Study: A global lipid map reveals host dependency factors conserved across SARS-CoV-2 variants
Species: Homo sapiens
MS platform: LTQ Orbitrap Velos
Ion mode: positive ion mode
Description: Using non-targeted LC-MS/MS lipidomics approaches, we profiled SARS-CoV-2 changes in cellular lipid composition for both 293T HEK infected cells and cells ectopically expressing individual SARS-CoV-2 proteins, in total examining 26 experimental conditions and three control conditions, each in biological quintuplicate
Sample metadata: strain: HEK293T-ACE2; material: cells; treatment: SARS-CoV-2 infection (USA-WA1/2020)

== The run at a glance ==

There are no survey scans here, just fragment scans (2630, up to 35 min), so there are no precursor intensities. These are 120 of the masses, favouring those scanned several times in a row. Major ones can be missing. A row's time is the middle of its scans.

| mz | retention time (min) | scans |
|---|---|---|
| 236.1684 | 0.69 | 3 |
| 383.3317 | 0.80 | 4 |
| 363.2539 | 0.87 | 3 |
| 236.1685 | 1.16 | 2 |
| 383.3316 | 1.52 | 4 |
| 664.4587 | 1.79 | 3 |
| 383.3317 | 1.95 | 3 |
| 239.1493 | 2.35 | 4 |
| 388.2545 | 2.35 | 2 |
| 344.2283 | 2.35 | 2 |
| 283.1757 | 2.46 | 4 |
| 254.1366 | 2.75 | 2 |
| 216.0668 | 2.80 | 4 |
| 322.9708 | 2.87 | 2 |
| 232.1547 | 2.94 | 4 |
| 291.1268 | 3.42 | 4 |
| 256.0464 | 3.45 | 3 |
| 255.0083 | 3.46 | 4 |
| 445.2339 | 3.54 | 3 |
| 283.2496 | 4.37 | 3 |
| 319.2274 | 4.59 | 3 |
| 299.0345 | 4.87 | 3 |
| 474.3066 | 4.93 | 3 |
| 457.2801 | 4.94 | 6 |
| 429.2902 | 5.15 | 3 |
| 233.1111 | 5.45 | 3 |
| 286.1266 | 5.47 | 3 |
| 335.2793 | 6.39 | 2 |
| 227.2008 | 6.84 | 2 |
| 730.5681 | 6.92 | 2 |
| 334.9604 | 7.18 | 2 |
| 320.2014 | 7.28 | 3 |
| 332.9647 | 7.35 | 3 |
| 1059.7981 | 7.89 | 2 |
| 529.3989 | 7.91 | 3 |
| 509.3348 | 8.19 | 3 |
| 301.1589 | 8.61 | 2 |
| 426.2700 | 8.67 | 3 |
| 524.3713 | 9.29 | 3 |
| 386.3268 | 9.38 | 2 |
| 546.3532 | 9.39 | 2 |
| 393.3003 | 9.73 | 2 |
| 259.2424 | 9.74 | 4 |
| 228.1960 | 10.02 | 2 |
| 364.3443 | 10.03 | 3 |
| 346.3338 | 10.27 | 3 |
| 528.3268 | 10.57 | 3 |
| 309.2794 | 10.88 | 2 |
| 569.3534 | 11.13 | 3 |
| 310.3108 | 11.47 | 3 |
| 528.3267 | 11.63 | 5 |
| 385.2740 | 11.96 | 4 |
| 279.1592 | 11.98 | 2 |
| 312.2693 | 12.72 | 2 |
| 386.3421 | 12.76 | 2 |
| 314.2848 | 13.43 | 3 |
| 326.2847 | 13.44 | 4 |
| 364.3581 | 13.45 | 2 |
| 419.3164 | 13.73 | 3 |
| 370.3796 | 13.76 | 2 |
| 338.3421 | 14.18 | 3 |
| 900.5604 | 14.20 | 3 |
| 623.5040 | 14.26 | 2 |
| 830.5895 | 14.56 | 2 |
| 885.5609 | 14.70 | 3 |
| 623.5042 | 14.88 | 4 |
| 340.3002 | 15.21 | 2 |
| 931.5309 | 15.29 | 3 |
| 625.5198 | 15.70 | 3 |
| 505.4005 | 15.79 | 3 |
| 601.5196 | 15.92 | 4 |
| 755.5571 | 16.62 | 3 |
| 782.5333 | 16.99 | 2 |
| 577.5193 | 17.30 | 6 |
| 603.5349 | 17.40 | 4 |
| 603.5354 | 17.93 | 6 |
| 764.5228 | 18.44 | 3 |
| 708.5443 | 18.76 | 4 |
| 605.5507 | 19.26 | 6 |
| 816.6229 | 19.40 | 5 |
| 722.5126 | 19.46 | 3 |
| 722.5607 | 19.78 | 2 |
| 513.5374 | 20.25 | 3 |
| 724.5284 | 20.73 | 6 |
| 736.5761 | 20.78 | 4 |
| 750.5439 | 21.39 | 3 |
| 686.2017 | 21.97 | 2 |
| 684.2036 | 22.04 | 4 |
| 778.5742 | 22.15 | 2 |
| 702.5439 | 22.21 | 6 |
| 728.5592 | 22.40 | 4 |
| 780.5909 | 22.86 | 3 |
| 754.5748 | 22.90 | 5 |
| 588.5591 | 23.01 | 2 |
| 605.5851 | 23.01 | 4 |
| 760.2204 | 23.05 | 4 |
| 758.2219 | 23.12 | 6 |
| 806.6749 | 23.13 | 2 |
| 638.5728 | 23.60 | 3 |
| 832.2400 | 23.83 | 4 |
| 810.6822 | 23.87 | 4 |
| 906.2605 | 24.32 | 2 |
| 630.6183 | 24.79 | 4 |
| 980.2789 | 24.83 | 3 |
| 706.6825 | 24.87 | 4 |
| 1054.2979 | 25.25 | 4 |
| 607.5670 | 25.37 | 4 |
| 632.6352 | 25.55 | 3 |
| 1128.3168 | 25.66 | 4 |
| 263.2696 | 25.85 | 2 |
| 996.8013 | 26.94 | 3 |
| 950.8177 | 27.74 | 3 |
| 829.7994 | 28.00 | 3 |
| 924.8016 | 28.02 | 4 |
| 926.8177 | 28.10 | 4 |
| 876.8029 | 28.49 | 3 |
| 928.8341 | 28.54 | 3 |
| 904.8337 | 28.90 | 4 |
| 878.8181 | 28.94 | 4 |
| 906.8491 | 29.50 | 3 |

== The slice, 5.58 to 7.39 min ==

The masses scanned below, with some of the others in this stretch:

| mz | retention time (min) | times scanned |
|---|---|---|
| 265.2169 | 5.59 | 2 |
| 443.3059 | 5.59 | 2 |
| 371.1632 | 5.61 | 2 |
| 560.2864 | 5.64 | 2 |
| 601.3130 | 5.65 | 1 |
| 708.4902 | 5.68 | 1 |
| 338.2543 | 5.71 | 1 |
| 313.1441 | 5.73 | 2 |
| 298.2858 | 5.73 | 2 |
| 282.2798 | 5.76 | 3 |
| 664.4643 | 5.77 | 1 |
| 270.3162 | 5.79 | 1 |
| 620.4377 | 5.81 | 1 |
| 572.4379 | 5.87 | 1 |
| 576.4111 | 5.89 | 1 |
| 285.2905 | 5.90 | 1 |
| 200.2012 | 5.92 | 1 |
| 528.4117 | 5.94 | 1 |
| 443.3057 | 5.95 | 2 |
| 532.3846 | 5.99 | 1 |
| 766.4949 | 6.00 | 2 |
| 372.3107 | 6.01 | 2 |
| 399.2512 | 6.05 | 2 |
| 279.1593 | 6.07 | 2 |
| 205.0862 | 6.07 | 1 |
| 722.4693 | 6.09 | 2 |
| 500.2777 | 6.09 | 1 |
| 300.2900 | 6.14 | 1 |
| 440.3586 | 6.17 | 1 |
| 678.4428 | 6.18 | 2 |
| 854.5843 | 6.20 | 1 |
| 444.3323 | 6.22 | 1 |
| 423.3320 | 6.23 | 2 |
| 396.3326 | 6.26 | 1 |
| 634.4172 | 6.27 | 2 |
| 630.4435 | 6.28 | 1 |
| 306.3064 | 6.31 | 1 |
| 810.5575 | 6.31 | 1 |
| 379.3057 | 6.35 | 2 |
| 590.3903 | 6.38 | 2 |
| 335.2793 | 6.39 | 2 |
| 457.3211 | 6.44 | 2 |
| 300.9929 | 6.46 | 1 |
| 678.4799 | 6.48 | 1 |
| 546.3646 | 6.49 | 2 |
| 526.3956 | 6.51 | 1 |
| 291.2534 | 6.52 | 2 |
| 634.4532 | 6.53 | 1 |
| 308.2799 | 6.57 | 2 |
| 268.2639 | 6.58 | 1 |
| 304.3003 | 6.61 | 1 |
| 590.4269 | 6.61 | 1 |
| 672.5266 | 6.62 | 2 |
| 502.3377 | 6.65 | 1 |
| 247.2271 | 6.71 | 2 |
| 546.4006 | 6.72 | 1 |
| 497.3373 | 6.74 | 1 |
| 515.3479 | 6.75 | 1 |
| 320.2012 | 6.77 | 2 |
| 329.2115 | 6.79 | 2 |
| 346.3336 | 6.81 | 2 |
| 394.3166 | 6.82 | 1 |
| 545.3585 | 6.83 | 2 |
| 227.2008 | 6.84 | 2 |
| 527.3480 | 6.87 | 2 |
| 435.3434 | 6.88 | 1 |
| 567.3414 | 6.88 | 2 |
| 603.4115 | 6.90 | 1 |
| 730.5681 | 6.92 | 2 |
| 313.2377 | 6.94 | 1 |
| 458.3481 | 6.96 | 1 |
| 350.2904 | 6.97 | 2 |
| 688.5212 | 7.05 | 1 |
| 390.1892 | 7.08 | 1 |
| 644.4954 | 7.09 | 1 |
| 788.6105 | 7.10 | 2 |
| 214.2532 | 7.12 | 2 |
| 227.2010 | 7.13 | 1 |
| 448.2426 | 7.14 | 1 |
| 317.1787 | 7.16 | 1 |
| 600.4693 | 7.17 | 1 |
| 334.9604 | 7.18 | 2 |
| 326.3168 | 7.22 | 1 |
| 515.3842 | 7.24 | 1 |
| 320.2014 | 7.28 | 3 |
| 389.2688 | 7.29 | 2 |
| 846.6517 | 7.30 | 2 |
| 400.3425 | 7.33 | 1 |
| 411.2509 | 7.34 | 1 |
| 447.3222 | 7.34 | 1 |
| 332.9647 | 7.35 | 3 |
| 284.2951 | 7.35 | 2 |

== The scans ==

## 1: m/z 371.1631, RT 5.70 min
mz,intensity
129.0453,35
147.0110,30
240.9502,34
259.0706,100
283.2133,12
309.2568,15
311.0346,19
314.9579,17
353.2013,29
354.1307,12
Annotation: Small ions: 129.0453 C8H5N2+.

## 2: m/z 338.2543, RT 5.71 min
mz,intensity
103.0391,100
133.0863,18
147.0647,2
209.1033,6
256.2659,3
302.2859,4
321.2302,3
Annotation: C16H36NO6+; most likely C16H32O6 as [M+NH4]+. No structure assigned. Estimated probability 0.98. Likely class: Carboxylic acids and derivatives.
Assigned peaks:
209.1033 C8H17O6+
133.0863 C6H13O3+
103.0391 C4H7O3+

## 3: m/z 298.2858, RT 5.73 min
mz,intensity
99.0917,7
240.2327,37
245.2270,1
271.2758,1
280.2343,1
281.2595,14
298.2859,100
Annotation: C17H36N3O+; most likely C17H35N3O as [M+H]+. No structure assigned. Estimated probability 0.72.
Assigned peaks:
298.2859 C17H36N3O+ (precursor)
281.2595 C17H33N2O+
240.2327 C15H30NO+
99.0917 C5H11N2+

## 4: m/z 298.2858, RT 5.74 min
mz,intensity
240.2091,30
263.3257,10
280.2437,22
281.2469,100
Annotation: Best ion formula, uncertain: C17H36N3O+. This scan alone may not settle the call.

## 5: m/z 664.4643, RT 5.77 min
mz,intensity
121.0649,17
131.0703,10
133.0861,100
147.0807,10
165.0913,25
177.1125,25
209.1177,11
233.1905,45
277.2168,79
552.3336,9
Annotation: C34H66NO11+; most likely C34H62O11 as [M+NH4]+. No structure assigned. Estimated probability 0.97. Likely class: Benzene and substituted derivatives.
Chance of each structure for C34H62O11 [M+NH4]+:
0.47 Oxtoxynol-10, CC(C)(C)CC(C)(C)c1ccc(OCCOCCOCCOCCOCCOCCOCCOCCOCCOCCO)cc1
0.09 CCCCCCCCc1ccc(OCCOCCOCCOCCOCCOCCOCCOCCOCCOCCO)cc1
0.03 CCCCCC(C)(C)c1ccc(OCCOCCOCCOCCOCCOCCOCCOCCOCCOCCO)cc1
0.41 none of these
Assigned peaks:
277.2168 C18H29O2+
233.1905 C16H25O+
209.1177 C12H17O3+
177.1125 C8H17O4+
165.0913 C10H13O2+
147.0807 C10H11O+
133.0861 C6H13O3+
131.0703 C6H11O3+
121.0649 C8H9O+

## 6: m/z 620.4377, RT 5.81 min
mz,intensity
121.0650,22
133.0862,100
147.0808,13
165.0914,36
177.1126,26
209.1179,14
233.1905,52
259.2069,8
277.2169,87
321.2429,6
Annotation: C32H62NO10+; most likely C32H58O10 as [M+NH4]+. No structure assigned. Estimated probability 1.00. Likely class: Benzene and substituted derivatives.
Chance of each structure for C32H58O10 [M+NH4]+:
0.44 Igepal CA, CC(C)(C)CC(C)(C)c1ccc(OCCOCCOCCOCCOCCOCCOCCOCCOCCO)cc1
0.14 CCCCCCCCc1ccc(OCCOCCOCCOCCOCCOCCOCCOCCOCCO)cc1
0.42 none of these
Assigned peaks:
321.2429 C20H33O3+
277.2169 C18H29O2+
259.2069 C18H27O+
233.1905 C16H25O+
209.1179 C12H17O3+
177.1126 C8H17O4+
165.0914 C10H13O2+
147.0808 C10H11O+
133.0862 C6H13O3+
121.0650 C8H9O+

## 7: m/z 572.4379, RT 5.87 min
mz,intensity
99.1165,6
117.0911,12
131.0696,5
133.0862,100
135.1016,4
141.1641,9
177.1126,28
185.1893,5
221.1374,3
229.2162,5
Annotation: C28H62NO10+; most likely C28H58O10 as [M+NH4]+. No structure assigned. Estimated probability 0.99. Likely class: Organooxygen compounds.
Chance of each structure for C28H58O10 [M+NH4]+:
0.50 CCCCCCCCCCOCCOCCOCCOCCOCCOCCOCCOCCOCCO
0.05 CC(C)CCCCCCCOCCOCCOCCOCCOCCOCCOCCOCCOCCO
0.45 none of these
Assigned peaks:
229.2162 C14H29O2+
185.1893 C12H25O+
177.1126 C8H17O4+
141.1641 C10H21+
133.0862 C6H13O3+
131.0696 C6H11O3+
117.0911 C6H13O2+
99.1165 C7H15+

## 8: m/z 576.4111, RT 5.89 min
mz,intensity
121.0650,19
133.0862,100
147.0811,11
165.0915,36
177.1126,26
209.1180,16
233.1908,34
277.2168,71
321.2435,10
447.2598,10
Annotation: The ion is C30H58NO9+. Estimated probability 1.00. Likely class: Benzene and substituted derivatives.
Assigned peaks:
447.2598 C22H39O9+
277.2168 C18H29O2+
233.1908 C16H25O+
209.1180 C12H17O3+
177.1126 C8H17O4+
165.0915 C10H13O2+
147.0811 C10H11O+
133.0862 C6H13O3+
121.0650 C8H9O+

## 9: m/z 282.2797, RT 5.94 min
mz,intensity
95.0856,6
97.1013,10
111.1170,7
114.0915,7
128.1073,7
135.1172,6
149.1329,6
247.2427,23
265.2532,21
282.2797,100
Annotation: [M+H]+ of FA 18:1 amide, C18H35NO; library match, given at the level the spectrum supports. Class: fatty acid amide.
Assigned peaks:
282.2797 C18H36NO+ (precursor)
265.2532 C18H33O+
247.2427 C18H31+
149.1329 C11H17+
135.1172 C10H15+
128.1073 C7H14NO+
114.0915 C6H12NO+
111.1170 C8H15+
97.1013 C7H13+
95.0856 C7H11+

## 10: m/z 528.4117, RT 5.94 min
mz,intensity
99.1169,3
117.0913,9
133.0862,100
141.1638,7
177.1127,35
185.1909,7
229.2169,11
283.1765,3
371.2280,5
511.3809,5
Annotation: Tentatively CCCCCCCCCCOCCOCCOCCOCCOCCOCCOCCOCCO or a related isomer (C26H54O9, [M+NH4]+). Estimated probability 0.53. Likely class: Organooxygen compounds.
Assigned peaks:
371.2280 C16H35O9+
229.2169 C14H29O2+
185.1909 C12H25O+
177.1127 C8H17O4+
141.1638 C10H21+
133.0862 C6H13O3+
117.0913 C6H13O2+

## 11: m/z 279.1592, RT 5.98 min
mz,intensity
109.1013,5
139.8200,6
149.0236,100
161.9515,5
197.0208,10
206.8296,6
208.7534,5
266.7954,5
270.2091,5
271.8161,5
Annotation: C16H23O4+; most likely C16H22O4 as [M+H]+. No structure assigned. Estimated probability 0.98. Likely class: Benzene and substituted derivatives.
Chance of each structure for C16H22O4 [M+H]+:
0.33 Dibutyl phthalate, CCCCOC(=O)c1ccccc1C(=O)OCCCC
0.07 Diisobutyl phthalate, CC(C)COC(=O)c1ccccc1C(=O)OCC(C)C
0.06 Octyl hydrogen phthalate, CCCCCCCCOC(=O)c1ccccc1C(=O)O
0.54 none of these
Assigned peaks:
149.0236 C8H5O3+
109.1013 C8H13+

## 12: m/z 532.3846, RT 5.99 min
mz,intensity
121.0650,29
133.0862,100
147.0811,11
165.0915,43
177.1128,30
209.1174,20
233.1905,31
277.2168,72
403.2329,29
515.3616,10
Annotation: The ion is C28H54NO8+. Estimated probability 1.00. Likely class: Benzene and substituted derivatives.
Assigned peaks:
403.2329 C20H35O8+
277.2168 C18H29O2+
233.1905 C16H25O+
209.1174 C12H17O3+
165.0915 C10H13O2+
147.0811 C10H11O+
121.0650 C8H9O+

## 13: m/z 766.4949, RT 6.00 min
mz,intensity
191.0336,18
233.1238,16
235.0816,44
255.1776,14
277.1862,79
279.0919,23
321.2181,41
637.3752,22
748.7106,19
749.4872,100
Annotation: The ion is C38H72NO14+. This scan alone may not settle the call.

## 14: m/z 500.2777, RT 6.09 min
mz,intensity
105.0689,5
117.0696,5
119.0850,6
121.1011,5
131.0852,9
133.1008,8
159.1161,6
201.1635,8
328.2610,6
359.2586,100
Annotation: [M+H]+ of LPE 20:5, C25H42NO7P (rule-based lipid annotation). Double-bond position and branching are not determined.
Assigned peaks:
359.2586 C23H35O3+
201.1635 C15H21+
159.1161 C12H15+
133.1008 C10H13+
131.0852 C10H11+
121.1011 C9H13+
119.0850 C9H11+
117.0696 C9H9+

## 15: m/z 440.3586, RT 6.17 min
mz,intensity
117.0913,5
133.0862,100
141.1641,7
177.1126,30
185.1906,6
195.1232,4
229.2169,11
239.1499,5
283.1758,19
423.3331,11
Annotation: C22H50NO7+; most likely C22H46O7 as [M+NH4]+. No structure assigned. Estimated probability 1.00. Likely class: Organooxygen compounds.
Chance of each structure for C22H46O7 [M+NH4]+:
0.48 CCCCCCCCCCOCCOCCOCCOCCOCCOCCO
0.05 CC(C)CCCCCCCOCCOCCOCCOCCOCCOCCO
0.47 none of these
Assigned peaks:
423.3331 C22H47O7+
283.1758 C12H27O7+
239.1499 C10H23O6+
229.2169 C14H29O2+
195.1232 C8H19O5+
185.1906 C12H25O+
177.1126 C8H17O4+
141.1641 C10H21+
133.0862 C6H13O3+
117.0913 C6H13O2+

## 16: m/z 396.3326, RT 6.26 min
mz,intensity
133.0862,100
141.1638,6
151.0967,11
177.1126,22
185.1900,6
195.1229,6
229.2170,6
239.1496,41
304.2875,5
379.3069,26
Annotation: C20H46NO6+; most likely C20H42O6 as [M+NH4]+. No structure assigned. Estimated probability 0.99. Likely class: Organooxygen compounds.
Chance of each structure for C20H42O6 [M+NH4]+:
0.46 2-[2-[2-[2-(2-decoxyethoxy)ethoxy]ethoxy]ethoxy]ethanol, CCCCCCCCCCOCCOCCOCCOCCOCCO
0.05 CCCCCC(C)CCCOCCOCCOCCOCCOCCO
0.05 CCCCCCC(C)CCOCCOCCOCCOCCOCCO
0.04 CC(C)CCCCCCCOCCOCCOCCOCCOCCO
0.03 CCCCCCCC(C)COCCOCCOCCOCCOCCO
0.37 none of these
Assigned peaks:
379.3069 C20H43O6+
239.1496 C10H23O6+
195.1229 C8H19O5+
185.1900 C12H25O+
177.1126 C8H17O4+
151.0967 C6H15O4+
141.1638 C10H21+
133.0862 C6H13O3+

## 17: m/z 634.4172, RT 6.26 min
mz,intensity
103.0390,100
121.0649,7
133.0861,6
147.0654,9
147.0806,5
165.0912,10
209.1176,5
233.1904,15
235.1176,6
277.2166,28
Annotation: C32H60NO11+; most likely C32H56O11 as [M+NH4]+. No structure assigned. Estimated probability 0.92.
Chance of each structure for C32H56O11 [M+NH4]+:
0.16 CC(C)(C)CC(C)(C)c1ccc(OCCOCCOCCOCCOCCOCCOCCOCCOCC(=O)O)cc1 (in silico)
0.07 CCCCCCCCc1ccc(OCCOCCOCCOCCOCCOCCOCCOCCOCC(=O)O)cc1
0.04 CCCCCCCCc1ccccc1OCCOCCOCCOCCOCCOCCOCCOCCOCC(=O)O
0.73 none of these
Assigned peaks:
277.2166 C18H29O2+
235.1176 C10H19O6+
233.1904 C16H25O+
209.1176 C12H17O3+
165.0912 C10H13O2+
147.0806 C10H11O+
147.0654 C6H11O4+
133.0861 C6H13O3+
121.0649 C8H9O+
103.0390 C4H7O3+

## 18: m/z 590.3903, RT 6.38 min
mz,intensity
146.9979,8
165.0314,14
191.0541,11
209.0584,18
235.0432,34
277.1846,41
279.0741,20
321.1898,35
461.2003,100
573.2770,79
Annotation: The ion is C30H56NO10+. This scan alone may not settle the call. Much of the strong signal is not assigned to this ion.

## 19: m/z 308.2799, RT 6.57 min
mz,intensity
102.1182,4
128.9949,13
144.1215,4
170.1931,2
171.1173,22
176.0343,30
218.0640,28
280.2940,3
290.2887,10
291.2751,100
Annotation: Best ion formula, uncertain: C16H38NO4+. This ion alone may not settle the call.

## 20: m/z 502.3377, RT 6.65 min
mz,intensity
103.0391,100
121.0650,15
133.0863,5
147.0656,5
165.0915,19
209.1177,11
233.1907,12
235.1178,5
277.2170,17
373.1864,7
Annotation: The ion is C26H48NO8+. Estimated probability 0.99. Likely class: Benzene and substituted derivatives.
Assigned peaks:
373.1864 C18H29O8+
277.2170 C18H29O2+
235.1178 C10H19O6+
233.1907 C16H25O+
209.1177 C12H17O3+
165.0915 C10H13O2+
147.0656 C6H11O4+
133.0863 C6H13O3+
121.0650 C8H9O+
103.0391 C4H7O3+

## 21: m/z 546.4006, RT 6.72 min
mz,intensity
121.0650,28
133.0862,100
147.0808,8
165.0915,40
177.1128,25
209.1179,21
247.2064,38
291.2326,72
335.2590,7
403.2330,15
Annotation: Tentatively CCCCCCCCCc1ccc(OCCOCCOCCOCCOCCOCCOCCO)cc1 or a related isomer (C29H52O8, [M+NH4]+). Estimated probability 0.51.
Chance of each structure for C29H52O8 [M+NH4]+:
0.21 CCCCCCCCCc1ccc(OCCOCCOCCOCCOCCOCCOCCO)cc1
0.17 CCCCCCC(C)(C)c1ccc(OCCOCCOCCOCCOCCOCCOCCO)cc1
0.62 none of these
Assigned peaks:
403.2330 C20H35O8+
291.2326 C19H31O2+
247.2064 C17H27O+
209.1179 C12H17O3+
165.0915 C10H13O2+
147.0808 C10H11O+
121.0650 C8H9O+

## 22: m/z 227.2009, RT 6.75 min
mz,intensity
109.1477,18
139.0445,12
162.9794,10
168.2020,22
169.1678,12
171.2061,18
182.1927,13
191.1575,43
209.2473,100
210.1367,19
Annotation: Best ion formula, uncertain: C14H27O2+. This scan alone may not settle the call. Much of the strong signal is not assigned to this ion.

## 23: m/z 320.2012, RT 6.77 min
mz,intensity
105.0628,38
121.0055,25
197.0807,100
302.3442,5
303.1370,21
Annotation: Best ion formula, uncertain: C22H26NO+. This scan alone may not settle the call. Much of the strong signal is not assigned to this ion.

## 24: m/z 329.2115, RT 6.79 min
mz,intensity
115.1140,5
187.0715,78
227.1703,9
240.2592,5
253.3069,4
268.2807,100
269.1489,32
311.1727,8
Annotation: The ion is C21H29O3+. This scan alone may not settle the call. Much of the strong signal is not assigned to this ion.

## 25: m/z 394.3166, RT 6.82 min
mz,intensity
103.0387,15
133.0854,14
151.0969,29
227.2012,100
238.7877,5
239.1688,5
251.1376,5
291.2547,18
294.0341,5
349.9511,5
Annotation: The ion is C20H44NO6+.

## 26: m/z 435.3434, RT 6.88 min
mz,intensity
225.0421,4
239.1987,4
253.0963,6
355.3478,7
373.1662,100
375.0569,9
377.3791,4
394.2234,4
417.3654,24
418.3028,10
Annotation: The ion is C22H47N2O6+. This ion alone may not settle the call. Much of the strong signal is not assigned to this ion.

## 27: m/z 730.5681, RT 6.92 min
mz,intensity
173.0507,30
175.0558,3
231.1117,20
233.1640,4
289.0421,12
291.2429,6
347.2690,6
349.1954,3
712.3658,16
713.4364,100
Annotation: Best ion formula, uncertain: C37H80NO12+. This scan alone may not settle the call. Much of the strong signal is not assigned to this ion.

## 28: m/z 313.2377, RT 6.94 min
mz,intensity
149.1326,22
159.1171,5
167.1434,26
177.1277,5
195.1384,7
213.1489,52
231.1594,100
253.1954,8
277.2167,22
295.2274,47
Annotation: The ion is C18H33O4+. Estimated probability 1.00.
Chance of each structure for C18H32O4 [M+H]+:
0.07 C=CCCCCOC(=O)CCCCCCCCCCC(=O)O (in silico)
0.05 1,8-dioxacycloicosane-9,20-dione, O=C1CCCCCCCCCCC(=O)OCCCCCCO1
0.88 none of these
Assigned peaks:
295.2274 C18H31O3+
277.2167 C18H29O2+
231.1594 C12H23O4+
213.1489 C12H21O3+
195.1384 C12H19O2+
167.1434 C11H19O+
159.1171 C12H15+
149.1326 C11H17+

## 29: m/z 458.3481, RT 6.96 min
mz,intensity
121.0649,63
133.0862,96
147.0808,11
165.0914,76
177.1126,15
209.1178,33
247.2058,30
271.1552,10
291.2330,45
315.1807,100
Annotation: C25H48NO6+; most likely C25H44O6 as [M+NH4]+. No structure assigned. Estimated probability 1.00. Likely class: Benzene and substituted derivatives.
Chance of each structure for C25H44O6 [M+NH4]+:
0.43 CCCCCCC(C)(C)c1ccc(OCCOCCOCCOCCOCCO)cc1
0.11 CCCCCCCCCc1ccc(OCCOCCOCCOCCOCCO)cc1
0.04 CCCCCC(C)(CC)c1ccc(OCCOCCOCCOCCOCCO)cc1
0.04 CCC(C)CCC(CC)c1ccc(OCCOCCOCCOCCOCCO)cc1
0.38 none of these
Assigned peaks:
315.1807 C16H27O6+
271.1552 C14H23O5+
247.2058 C17H27O+
209.1178 C12H17O3+
165.0914 C10H13O2+
147.0808 C10H11O+
121.0649 C8H9O+

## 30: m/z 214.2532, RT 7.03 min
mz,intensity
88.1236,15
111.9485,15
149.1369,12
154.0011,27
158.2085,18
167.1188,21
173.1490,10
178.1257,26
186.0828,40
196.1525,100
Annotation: The ion is C14H32N+. Much of the strong signal is not assigned to this ion.

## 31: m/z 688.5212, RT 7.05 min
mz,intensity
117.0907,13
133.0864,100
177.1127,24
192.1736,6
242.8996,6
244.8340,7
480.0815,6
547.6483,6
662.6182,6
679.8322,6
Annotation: Tentatively CCCCCCCOCCOCCOCCOCCOCCOCCOCCOCCOCCOCCOCCOCCCCC or a related isomer (C34H70O12, [M+NH4]+). Estimated probability 0.52. Likely class: Organooxygen compounds. This scan alone may not settle the call.
Assigned peaks:
177.1127 C8H17O4+
133.0864 C6H13O3+
117.0907 C6H13O2+

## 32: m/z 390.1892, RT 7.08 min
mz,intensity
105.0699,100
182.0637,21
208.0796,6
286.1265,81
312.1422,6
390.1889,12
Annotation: Best ion formula, uncertain: C25H28NOS+. Estimated probability 0.61.
Assigned peaks:
390.1889 C25H28NOS+ (precursor)
312.1422 C19H22NOS+
286.1265 C17H20NOS+
208.0796 C11H14NOS+
182.0637 C9H12NOS+
105.0699 C8H9+

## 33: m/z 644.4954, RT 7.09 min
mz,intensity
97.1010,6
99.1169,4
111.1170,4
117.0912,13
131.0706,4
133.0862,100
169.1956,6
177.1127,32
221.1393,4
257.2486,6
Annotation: Tentatively CCCCCCCCCCCCOCCOCCOCCOCCOCCOCCOCCOCCOCCOCCO or a related isomer (C32H66O11, [M+NH4]+). Estimated probability 0.70.
Assigned peaks:
257.2486 C16H33O2+
221.1393 C10H21O5+
177.1127 C8H17O4+
169.1956 C12H25+
133.0862 C6H13O3+
131.0706 C6H11O3+
117.0912 C6H13O2+
97.1010 C7H13+

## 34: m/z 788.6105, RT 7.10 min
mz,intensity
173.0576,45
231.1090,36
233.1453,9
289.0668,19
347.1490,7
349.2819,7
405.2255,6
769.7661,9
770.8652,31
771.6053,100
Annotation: Best ion formula, uncertain: C40H86NO13+. This scan alone may not settle the call.

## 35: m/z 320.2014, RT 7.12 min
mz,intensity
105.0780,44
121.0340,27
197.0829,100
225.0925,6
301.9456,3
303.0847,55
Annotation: Best ion formula, uncertain: C22H26NO+. This scan alone may not settle the call. Much of the strong signal is not assigned to this ion.

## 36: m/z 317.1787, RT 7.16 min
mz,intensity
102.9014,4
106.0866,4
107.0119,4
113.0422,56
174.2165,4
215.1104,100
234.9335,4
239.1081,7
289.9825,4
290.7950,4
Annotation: C16H29O4S+; most likely C16H28O4S as [M+H]+. No structure assigned. Estimated probability 0.72.
Assigned peaks:
215.1104 C11H19O2S+
113.0422 C6H9S+

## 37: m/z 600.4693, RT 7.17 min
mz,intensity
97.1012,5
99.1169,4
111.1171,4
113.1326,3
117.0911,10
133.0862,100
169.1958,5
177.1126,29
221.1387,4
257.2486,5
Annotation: Likely Polidocanol, CCCCCCCCCCCCOCCOCCOCCOCCOCCOCCOCCOCCOCCO or a close isomer (C30H62O10, [M+NH4]+). Estimated probability 0.76. Likely class: Organooxygen compounds.
Assigned peaks:
257.2486 C16H33O2+
221.1387 C10H21O5+
177.1126 C8H17O4+
169.1958 C12H25+
133.0862 C6H13O3+
117.0911 C6H13O2+
111.1171 C8H15+
99.1169 C7H15+
97.1012 C7H13+

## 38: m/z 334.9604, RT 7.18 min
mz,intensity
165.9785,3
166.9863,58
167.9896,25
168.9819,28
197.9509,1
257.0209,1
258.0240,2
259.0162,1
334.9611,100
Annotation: Likely inorganic or metal-containing ion. Estimated probability 0.80.

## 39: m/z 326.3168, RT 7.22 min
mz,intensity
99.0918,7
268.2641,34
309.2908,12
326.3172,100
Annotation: Best ion formula, uncertain: C19H40N3O+. Estimated probability 0.81.
Assigned peaks:
326.3172 C19H40N3O+ (precursor)
309.2908 C19H37N2O+
268.2641 C17H34NO+
99.0918 C5H11N2+

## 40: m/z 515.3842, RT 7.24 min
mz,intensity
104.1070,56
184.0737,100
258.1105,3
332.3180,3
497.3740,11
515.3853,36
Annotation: Formula C31H50N2O4 ([M+H]+), rings plus double bonds: 8. No structure assigned.
Assigned peaks:
515.3853 C31H51N2O4+ (precursor)
497.3740 C31H49N2O3+
104.1070 C5H14NO+

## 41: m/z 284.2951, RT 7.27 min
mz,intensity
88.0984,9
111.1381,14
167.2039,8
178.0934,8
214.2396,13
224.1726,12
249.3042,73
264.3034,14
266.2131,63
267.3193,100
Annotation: Best ion formula, uncertain: C18H38NO+. Much of the strong signal is not assigned to this ion.

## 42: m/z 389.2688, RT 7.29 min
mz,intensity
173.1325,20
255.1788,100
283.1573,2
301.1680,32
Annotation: Best ion formula, uncertain: C24H37O4+. Much of the strong signal is not assigned to this ion.

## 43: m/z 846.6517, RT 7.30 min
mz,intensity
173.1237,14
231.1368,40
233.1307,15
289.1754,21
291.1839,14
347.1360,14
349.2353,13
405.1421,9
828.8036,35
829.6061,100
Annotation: Best ion formula, uncertain: C43H92NO14+. This scan alone may not settle the call.

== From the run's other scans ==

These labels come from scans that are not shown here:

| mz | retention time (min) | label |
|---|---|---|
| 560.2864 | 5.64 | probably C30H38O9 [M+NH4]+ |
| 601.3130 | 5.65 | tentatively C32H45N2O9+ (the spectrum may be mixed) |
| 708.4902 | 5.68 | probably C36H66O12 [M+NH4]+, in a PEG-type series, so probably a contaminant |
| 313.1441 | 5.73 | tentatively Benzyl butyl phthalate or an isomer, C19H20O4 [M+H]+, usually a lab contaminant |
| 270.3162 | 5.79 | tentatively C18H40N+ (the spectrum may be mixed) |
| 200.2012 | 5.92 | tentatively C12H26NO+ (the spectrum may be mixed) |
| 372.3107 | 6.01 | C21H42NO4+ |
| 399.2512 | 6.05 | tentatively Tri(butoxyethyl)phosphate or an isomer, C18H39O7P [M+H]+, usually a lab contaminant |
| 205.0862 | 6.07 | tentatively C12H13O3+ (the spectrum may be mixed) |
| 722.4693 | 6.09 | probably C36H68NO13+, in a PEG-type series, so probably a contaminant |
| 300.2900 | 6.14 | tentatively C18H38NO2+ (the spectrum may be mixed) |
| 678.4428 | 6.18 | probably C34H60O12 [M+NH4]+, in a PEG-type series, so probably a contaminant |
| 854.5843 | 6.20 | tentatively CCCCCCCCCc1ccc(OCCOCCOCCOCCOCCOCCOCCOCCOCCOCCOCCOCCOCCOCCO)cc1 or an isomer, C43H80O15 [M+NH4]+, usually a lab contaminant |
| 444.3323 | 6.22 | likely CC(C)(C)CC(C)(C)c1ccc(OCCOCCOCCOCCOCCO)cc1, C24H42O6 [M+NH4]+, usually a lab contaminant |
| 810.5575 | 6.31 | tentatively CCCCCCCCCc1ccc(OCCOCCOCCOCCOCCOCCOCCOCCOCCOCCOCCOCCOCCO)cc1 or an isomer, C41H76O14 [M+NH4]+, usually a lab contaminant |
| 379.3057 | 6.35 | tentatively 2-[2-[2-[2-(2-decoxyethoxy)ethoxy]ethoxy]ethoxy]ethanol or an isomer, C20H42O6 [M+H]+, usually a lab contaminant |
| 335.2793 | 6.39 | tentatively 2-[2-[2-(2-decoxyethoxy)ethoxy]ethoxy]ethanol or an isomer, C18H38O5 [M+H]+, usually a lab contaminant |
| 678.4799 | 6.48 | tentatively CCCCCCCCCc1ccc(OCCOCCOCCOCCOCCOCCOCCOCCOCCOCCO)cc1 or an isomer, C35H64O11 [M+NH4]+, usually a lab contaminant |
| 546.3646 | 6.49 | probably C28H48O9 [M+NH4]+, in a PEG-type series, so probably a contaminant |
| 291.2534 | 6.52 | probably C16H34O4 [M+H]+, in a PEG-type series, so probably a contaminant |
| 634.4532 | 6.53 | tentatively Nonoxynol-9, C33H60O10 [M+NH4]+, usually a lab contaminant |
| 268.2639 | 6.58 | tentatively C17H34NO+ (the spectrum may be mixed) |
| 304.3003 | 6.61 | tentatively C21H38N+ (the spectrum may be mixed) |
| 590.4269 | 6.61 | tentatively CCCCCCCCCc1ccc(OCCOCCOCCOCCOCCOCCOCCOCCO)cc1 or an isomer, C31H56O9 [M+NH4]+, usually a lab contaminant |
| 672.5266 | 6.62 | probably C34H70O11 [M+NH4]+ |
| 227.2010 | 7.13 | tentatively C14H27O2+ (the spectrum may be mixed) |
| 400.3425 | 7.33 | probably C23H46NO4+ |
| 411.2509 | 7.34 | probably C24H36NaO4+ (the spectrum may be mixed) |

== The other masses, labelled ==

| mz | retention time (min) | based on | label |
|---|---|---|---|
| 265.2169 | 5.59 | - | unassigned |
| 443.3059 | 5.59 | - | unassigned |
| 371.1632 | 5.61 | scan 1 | unassigned |
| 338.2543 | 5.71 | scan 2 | probably C16H32O6 [M+NH4]+ |
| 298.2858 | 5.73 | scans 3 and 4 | probably C17H35N3O [M+H]+ |
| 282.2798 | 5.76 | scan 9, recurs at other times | putatively FA 18:1 amide, C18H35NO [M+H]+, usually a lab contaminant (perhaps background, or a peak's tail) |
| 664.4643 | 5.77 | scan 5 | probably C34H62O11 [M+NH4]+, in a PEG-type series, so probably a contaminant |
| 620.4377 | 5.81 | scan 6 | probably C32H58O10 [M+NH4]+, in a PEG-type series, so probably a contaminant |
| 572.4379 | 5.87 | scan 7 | probably C28H58O10 [M+NH4]+ |
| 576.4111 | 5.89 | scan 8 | C30H58NO9+, in a PEG-type series, so probably a contaminant |
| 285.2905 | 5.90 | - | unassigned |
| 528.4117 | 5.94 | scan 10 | tentatively CCCCCCCCCCOCCOCCOCCOCCOCCOCCOCCOCCO or an isomer, C26H54O9 [M+NH4]+, usually a lab contaminant |
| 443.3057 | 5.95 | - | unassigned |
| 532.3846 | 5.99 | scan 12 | C28H54NO8+, in a PEG-type series, so probably a contaminant |
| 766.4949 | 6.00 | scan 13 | probably C38H72NO14+, in a PEG-type series, so probably a contaminant |
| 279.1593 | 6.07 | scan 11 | probably C16H22O4 [M+H]+ |
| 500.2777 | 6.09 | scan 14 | LPE 20:5, C25H42NO7P [M+H]+ |
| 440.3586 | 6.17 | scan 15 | probably C22H46O7 [M+NH4]+ |
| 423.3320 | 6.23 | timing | probably [M+H]+ of the molecule that gives 440.3586 (C22H46O7) |
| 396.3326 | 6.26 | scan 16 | probably C20H42O6 [M+NH4]+ |
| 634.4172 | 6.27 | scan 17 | probably C32H56O11 [M+NH4]+, in a PEG-type series, so probably a contaminant |
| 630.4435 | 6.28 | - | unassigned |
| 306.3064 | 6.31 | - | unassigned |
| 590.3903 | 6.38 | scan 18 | probably C30H56NO10+ (the spectrum may be mixed), in a PEG-type series, so probably a contaminant |
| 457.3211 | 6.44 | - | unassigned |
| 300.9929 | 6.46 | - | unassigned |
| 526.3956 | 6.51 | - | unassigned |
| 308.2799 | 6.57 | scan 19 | tentatively C16H38NO4+ |
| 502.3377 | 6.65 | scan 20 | C26H48NO8+, in a PEG-type series, so probably a contaminant |
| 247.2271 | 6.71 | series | probably a PEG-type polymer or detergent, in a series 44.026 Da apart in neutral mass |
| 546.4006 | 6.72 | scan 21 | tentatively CCCCCCCCCc1ccc(OCCOCCOCCOCCOCCOCCOCCO)cc1 or an isomer, C29H52O8 [M+NH4]+, usually a lab contaminant |
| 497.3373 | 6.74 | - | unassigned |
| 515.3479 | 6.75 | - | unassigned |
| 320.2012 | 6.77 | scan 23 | tentatively C22H26NO+ (the spectrum may be mixed) |
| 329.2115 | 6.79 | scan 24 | probably C21H29O3+ (the spectrum may be mixed) |
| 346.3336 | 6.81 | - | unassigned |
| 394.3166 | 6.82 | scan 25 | probably C20H44NO6+ |
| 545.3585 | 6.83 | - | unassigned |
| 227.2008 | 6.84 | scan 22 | tentatively C14H27O2+ (the spectrum may be mixed) |
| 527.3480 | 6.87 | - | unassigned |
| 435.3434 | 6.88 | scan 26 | probably C22H47N2O6+ (the spectrum may be mixed) |
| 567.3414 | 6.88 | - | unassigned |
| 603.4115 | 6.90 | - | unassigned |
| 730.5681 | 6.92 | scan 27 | tentatively C37H80NO12+ (the spectrum may be mixed) |
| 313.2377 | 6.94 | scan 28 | C18H33O4+ |
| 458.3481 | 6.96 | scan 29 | probably C25H44O6 [M+NH4]+ |
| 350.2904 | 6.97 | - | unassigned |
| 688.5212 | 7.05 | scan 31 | tentatively CCCCCCCOCCOCCOCCOCCOCCOCCOCCOCCOCCOCCOCCOCCCCC or an isomer, C34H70O12 [M+NH4]+, usually a lab contaminant |
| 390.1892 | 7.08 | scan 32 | tentatively C25H28NOS+ |
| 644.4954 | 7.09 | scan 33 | tentatively CCCCCCCCCCCCOCCOCCOCCOCCOCCOCCOCCOCCOCCOCCO or an isomer, C32H66O11 [M+NH4]+, usually a lab contaminant |
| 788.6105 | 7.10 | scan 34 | tentatively C40H86NO13+ |
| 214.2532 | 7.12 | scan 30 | probably C14H32N+ (the spectrum may be mixed) |
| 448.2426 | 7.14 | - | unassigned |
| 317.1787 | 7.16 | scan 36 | probably C16H28O4S [M+H]+ |
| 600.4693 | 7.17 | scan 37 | likely Polidocanol or an isomer, C30H62O10 [M+NH4]+, usually a lab contaminant |
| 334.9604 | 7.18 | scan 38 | probably an inorganic or metal-containing ion |
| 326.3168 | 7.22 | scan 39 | tentatively C19H40N3O+ |
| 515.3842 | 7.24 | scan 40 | probably C31H50N2O4 [M+H]+ |
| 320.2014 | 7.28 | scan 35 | tentatively C22H26NO+ (the spectrum may be mixed) |
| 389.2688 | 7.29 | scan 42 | tentatively C24H37O4+ (the spectrum may be mixed) |
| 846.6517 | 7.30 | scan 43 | tentatively C43H92NO14+ |
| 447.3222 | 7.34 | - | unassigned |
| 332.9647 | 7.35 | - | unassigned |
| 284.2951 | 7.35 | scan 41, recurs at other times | tentatively C18H38NO+ (the spectrum may be mixed) (perhaps background, or a peak's tail) |

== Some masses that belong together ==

- At 6.17 min, 2 masses probably come from one molecule, C22H46O7: 440.3586 [M+NH4]+ and 423.3320 [M+H]+.